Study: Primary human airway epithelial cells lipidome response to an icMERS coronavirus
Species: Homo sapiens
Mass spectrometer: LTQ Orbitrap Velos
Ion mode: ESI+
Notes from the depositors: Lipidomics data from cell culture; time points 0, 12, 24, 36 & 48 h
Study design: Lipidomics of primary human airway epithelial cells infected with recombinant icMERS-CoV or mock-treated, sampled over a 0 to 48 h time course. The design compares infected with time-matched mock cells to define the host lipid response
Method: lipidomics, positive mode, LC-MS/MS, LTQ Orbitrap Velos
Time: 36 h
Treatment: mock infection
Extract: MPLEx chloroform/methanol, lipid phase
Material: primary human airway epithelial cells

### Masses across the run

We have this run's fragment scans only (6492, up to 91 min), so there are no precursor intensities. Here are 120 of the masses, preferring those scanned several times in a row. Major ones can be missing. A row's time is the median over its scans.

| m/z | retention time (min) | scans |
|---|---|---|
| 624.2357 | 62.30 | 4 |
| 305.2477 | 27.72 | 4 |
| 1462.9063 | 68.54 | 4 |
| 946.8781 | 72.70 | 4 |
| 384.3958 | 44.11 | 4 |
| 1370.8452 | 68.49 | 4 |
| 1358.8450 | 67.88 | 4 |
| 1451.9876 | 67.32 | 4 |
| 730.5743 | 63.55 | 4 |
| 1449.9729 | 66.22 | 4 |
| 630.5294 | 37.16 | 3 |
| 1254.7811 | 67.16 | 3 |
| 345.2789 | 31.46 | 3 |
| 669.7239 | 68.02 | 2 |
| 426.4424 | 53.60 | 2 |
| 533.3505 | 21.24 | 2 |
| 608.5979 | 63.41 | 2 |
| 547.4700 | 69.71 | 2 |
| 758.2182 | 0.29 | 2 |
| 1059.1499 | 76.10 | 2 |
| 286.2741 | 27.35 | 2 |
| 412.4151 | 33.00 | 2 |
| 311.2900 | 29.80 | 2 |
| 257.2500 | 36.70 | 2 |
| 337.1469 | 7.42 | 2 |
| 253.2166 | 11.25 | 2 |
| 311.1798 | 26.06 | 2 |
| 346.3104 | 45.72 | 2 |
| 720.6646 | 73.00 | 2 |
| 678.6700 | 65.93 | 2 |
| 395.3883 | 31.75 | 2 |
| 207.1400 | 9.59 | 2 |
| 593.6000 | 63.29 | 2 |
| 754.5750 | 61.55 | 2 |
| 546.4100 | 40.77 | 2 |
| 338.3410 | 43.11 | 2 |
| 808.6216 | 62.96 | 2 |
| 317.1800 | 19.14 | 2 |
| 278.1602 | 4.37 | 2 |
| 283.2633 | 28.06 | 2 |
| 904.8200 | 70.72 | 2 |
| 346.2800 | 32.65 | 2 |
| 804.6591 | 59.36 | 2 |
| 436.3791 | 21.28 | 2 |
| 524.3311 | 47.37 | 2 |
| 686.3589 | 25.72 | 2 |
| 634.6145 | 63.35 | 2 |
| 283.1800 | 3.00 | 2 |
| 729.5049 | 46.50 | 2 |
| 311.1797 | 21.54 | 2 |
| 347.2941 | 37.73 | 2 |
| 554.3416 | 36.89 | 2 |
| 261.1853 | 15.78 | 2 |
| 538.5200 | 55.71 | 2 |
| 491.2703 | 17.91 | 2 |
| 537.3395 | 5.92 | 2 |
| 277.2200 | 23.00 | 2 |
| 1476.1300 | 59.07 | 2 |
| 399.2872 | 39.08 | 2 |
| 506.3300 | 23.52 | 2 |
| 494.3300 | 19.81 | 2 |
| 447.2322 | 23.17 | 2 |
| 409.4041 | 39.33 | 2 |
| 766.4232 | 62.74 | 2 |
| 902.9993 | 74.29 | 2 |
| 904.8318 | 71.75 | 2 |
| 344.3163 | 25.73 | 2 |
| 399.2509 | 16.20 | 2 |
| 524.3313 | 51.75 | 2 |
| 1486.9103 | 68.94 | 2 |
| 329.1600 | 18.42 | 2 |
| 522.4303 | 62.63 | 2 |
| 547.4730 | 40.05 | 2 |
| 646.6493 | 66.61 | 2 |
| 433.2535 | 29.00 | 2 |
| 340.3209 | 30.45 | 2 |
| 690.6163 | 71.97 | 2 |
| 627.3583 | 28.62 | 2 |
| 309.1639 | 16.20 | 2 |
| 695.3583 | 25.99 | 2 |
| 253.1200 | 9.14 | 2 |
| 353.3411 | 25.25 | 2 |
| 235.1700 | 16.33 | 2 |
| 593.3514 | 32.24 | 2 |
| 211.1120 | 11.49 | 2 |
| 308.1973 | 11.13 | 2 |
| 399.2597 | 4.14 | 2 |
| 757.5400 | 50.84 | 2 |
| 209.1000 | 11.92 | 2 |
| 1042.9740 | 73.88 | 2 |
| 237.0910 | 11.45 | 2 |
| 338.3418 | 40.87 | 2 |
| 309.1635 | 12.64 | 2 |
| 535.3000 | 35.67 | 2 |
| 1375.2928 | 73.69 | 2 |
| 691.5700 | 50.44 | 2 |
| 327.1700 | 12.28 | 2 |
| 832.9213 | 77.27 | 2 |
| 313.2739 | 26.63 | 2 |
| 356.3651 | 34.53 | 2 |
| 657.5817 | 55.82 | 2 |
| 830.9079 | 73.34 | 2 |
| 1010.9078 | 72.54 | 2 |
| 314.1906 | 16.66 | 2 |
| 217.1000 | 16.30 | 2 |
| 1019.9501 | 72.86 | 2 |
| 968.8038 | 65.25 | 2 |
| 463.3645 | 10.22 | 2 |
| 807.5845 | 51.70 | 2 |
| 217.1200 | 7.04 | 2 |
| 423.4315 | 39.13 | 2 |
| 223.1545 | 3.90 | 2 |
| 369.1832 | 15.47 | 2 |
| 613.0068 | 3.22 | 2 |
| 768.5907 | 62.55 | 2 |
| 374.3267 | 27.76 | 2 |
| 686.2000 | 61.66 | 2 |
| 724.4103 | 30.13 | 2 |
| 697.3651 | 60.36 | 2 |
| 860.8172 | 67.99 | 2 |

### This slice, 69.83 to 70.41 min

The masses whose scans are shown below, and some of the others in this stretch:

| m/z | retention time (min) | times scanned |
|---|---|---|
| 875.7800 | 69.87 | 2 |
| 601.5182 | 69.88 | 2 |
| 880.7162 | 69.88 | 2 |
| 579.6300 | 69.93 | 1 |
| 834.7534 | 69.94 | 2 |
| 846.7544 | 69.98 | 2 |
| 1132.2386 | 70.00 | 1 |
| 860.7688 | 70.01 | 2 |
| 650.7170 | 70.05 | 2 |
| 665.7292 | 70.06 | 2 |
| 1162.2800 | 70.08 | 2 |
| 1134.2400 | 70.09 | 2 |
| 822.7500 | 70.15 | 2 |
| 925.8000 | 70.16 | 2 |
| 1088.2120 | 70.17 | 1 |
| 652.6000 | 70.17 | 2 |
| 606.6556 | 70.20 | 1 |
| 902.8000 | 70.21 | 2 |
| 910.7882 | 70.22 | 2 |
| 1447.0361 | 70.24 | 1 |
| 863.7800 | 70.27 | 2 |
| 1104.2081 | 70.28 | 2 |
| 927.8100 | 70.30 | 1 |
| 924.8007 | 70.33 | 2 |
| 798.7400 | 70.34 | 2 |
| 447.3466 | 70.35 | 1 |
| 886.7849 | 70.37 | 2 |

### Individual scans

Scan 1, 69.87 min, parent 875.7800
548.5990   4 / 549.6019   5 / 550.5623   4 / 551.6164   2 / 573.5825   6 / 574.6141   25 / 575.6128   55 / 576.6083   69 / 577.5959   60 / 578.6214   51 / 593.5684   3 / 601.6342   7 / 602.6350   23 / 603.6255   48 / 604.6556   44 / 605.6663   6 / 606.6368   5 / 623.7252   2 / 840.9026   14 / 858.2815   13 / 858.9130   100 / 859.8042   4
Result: Best ion formula, uncertain: C54H103N2O6+. Another ion of the same compound would help confirm this.

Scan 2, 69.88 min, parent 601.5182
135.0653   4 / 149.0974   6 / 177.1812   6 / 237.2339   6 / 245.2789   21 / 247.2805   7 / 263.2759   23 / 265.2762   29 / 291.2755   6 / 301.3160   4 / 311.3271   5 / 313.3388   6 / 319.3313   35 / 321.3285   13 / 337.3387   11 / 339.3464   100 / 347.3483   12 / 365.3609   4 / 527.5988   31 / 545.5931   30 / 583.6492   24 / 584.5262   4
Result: Best ion formula, uncertain: C39H69O4+.

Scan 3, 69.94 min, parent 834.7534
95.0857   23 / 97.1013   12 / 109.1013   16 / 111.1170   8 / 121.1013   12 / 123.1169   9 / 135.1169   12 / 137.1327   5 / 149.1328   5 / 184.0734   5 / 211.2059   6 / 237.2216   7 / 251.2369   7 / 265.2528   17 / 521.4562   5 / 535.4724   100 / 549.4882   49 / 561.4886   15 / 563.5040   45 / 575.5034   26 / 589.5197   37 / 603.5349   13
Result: Fragment formulas: 549.4882 C35H65O4+, 535.4724 C34H63O4+. [M+NH4]+ of TG 49:2, C52H96O6 (rule-based lipid annotation).

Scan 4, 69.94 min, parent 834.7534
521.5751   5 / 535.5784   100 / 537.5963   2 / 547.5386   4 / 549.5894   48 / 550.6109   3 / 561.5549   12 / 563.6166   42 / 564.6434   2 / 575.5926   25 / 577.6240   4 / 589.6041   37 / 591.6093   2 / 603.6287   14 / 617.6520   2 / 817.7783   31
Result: Composition C52H100NO6+; not identified further. A better scan would help confirm this.

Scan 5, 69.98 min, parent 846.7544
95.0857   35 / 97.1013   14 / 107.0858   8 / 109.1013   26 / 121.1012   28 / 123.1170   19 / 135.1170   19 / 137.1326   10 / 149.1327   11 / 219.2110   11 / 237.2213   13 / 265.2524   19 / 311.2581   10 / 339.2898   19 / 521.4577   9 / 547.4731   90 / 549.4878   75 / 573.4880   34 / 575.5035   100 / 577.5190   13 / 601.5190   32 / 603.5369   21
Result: Assigned product ions: 575.5035 C37H67O4+, 547.4731 C35H63O4+. Level 3: TG 50:3 | C53H96O6 | [M+NH4]+. Sum composition; the individual chains are not resolved.

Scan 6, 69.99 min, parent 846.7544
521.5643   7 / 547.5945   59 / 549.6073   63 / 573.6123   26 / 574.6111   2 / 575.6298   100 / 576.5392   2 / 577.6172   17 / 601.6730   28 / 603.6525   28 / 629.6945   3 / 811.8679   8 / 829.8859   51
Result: Composition C53H100NO6+; not identified further. A better scan would help confirm this.

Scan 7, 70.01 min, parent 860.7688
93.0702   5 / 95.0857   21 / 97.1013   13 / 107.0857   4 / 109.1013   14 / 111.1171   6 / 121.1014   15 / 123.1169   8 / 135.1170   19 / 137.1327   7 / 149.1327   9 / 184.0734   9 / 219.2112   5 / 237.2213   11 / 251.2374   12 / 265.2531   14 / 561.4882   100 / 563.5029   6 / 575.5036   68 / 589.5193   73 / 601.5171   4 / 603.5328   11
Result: Peaks explained: 589.5193 C38H69O4+, 575.5036 C37H67O4+, 561.4882 C36H65O4+. [M+NH4]+ of TG 51:3, C54H98O6 (rule-based lipid annotation). Sum composition; the individual chains are not resolved.

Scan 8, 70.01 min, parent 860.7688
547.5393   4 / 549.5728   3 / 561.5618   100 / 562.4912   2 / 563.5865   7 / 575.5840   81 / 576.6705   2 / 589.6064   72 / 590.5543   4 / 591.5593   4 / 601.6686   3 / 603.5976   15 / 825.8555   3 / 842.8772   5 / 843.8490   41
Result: Composition C54H102NO6+; not identified further. A better scan would help confirm this.

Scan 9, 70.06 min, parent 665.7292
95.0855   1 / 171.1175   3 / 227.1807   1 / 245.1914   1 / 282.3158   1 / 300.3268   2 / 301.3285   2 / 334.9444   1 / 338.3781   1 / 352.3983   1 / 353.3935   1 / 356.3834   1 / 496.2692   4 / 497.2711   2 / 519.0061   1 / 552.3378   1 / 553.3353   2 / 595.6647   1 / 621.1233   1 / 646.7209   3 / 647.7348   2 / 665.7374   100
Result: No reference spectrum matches. No confident formula. By mass alone: 171.1175 C13H15+, 95.0855 C7H11+.

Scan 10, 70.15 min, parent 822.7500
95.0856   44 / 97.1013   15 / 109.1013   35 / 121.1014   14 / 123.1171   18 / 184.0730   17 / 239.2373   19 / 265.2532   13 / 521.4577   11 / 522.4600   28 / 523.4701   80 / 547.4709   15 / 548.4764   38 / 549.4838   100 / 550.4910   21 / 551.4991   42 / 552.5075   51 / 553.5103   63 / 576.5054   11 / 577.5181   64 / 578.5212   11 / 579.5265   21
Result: Assigned ions: 577.5181 C37H69O4+, 523.4701 C33H63O4+, 109.1013 C8H13+, 95.0856 C7H11+. Lipid: TG 48:1 (C51H96O6, [M+NH4]+).

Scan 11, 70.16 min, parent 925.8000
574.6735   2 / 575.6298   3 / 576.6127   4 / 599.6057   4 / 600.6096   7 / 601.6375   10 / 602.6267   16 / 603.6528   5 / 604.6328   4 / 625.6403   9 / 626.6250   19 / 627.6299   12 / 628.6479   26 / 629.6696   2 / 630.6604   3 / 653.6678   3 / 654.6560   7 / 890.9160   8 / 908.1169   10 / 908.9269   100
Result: Best ion formula, uncertain: C59H106NO6+. The selected precursor is its M+1 isotope peak.

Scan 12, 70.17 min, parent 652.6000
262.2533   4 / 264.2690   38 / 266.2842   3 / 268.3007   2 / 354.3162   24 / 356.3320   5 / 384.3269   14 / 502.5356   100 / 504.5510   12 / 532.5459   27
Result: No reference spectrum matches. Candidate ion formulas, none certain: C44H78NO2+, score 0.49.

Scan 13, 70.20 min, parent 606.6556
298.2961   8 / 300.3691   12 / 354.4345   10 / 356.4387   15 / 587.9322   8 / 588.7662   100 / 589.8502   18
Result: Likely inorganic or metal-containing ion. A better scan would help confirm this. Confidence 0.73.

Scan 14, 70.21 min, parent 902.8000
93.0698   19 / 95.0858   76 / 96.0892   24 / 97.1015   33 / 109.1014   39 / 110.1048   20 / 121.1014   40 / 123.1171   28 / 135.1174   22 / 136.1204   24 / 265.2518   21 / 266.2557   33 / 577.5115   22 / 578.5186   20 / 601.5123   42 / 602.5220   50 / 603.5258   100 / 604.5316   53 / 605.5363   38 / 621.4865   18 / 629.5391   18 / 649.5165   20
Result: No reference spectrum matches. No confident formula. By mass alone: 123.1171 C9H15+, 121.1014 C9H13+, 109.1014 C8H13+, 97.1015 C7H13+, 95.0858 C7H11+.

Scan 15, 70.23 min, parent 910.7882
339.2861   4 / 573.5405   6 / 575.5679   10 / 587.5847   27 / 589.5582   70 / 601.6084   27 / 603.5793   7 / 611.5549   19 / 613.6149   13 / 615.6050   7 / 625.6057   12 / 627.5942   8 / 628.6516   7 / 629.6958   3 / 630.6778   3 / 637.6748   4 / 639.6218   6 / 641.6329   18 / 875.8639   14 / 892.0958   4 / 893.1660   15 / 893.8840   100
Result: Peaks explained: 627.5942 C39H79O5+, 613.6149 C39H81O4+, 589.5582 C39H73O3+, 573.5405 C42H69+. Best ion formula, uncertain: C58H104NO6+.

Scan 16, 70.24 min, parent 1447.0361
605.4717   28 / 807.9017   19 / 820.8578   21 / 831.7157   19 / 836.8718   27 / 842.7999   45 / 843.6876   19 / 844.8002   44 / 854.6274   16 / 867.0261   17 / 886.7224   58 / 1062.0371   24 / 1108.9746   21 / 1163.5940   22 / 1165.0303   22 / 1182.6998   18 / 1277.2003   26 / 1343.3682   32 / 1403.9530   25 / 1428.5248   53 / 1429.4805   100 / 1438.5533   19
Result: Best ion formula, uncertain: C79H150NO17P2+. Some main peaks are unassigned, so the spectrum may be mixed.

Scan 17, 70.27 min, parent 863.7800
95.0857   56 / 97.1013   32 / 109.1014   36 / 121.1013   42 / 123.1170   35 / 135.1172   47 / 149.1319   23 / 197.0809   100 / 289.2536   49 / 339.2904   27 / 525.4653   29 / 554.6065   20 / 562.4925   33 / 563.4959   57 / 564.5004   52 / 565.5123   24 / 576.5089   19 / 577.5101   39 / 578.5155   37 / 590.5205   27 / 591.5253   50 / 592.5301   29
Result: Best ion formula, uncertain: C53H103N2O6+. Another ion of the same compound would help confirm this. Confidence 0.67.

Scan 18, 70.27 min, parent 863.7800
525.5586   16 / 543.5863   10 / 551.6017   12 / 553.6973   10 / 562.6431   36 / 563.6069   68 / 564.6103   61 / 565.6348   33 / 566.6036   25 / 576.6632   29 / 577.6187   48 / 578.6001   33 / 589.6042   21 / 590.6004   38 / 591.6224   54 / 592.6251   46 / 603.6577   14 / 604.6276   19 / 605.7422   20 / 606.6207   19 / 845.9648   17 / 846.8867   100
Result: Best ion formula, uncertain: C53H103N2O6+. Another ion of the same compound would help confirm this. Confidence 0.54.

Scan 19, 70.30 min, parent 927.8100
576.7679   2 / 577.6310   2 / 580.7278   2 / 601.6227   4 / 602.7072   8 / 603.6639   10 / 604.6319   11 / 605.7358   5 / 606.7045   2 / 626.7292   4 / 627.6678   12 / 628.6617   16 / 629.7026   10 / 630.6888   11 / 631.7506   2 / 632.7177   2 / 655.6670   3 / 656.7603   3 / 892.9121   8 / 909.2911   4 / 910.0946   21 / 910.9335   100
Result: Best ion formula, uncertain: C58H107N2O6+. Another ion of the same compound would help confirm this. Some main peaks are unassigned, so the spectrum may be mixed.

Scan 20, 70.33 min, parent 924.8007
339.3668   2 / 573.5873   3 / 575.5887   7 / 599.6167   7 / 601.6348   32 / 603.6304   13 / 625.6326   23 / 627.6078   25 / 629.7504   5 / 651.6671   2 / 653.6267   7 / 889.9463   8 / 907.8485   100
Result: Best ion formula, uncertain: C59H106NO6+. Some main peaks are unassigned, so the spectrum may be mixed.

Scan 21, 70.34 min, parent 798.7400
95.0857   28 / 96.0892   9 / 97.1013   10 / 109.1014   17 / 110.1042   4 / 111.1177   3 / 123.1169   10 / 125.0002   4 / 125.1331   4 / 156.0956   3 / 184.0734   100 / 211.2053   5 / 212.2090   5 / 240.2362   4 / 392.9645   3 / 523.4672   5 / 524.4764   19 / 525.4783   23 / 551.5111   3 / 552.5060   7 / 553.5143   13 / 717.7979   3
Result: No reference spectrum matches. No confident formula. By mass alone: 123.1169 C9H15+, 109.1014 C8H13+, 97.1013 C7H13+, 95.0857 C7H11+.

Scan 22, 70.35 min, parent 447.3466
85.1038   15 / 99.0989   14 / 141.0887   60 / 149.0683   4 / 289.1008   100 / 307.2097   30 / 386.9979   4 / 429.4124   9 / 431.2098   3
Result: Best ion formula, uncertain: C28H47O4+. Some main peaks are unassigned, so the spectrum may be mixed.

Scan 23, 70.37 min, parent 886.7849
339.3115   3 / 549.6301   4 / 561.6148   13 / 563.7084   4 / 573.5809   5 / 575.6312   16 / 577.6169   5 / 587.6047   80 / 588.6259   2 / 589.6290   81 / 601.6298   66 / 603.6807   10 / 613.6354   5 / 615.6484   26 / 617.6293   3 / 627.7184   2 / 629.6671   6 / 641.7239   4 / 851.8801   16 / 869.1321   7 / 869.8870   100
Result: Assigned product ions: 603.6807 C43H87+, 601.6298 C42H81O+, 589.6290 C41H81O+. Best ion formula, uncertain: C56H104NO6+.

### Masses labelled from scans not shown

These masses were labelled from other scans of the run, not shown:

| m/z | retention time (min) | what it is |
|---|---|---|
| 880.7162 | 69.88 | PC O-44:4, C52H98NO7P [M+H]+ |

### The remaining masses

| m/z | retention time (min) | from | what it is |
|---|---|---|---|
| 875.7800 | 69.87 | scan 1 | tentatively C54H103N2O6+ |
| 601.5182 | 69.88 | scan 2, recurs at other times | tentatively C39H69O4+ (perhaps background, or a peak's tail) |
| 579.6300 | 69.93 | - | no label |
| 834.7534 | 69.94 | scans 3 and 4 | TG 49:2, C52H96O6 [M+NH4]+ |
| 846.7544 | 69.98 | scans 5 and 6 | TG 50:3, C53H96O6 [M+NH4]+ |
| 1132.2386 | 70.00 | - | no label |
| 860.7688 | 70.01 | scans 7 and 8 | TG 51:3, C54H98O6 [M+NH4]+ |
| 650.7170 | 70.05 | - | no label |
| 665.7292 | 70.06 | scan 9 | no label |
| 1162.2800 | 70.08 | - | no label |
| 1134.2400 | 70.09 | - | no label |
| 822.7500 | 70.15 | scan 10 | TG 48:1, C51H96O6 [M+NH4]+ |
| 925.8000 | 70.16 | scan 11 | perhaps an isotope peak of C59H106NO6+ |
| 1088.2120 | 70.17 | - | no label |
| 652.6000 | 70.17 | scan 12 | no label |
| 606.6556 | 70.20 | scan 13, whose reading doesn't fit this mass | no label |
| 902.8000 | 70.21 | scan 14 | no label |
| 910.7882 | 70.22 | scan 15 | tentatively C58H104NO6+ |
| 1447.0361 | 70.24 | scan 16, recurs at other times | tentatively C79H150NO17P2+ (the spectrum may be mixed) (perhaps background, or a peak's tail) |
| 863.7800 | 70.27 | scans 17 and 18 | tentatively C53H103N2O6+ |
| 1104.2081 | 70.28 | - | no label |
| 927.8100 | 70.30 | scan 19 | tentatively C58H107N2O6+ (the spectrum may be mixed) |
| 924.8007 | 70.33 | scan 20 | tentatively C59H106NO6+ (the spectrum may be mixed) |
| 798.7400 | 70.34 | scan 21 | no label |
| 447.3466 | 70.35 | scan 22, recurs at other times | tentatively C28H47O4+ (the spectrum may be mixed) (perhaps background, or a peak's tail) |
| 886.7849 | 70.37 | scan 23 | tentatively C56H104NO6+ |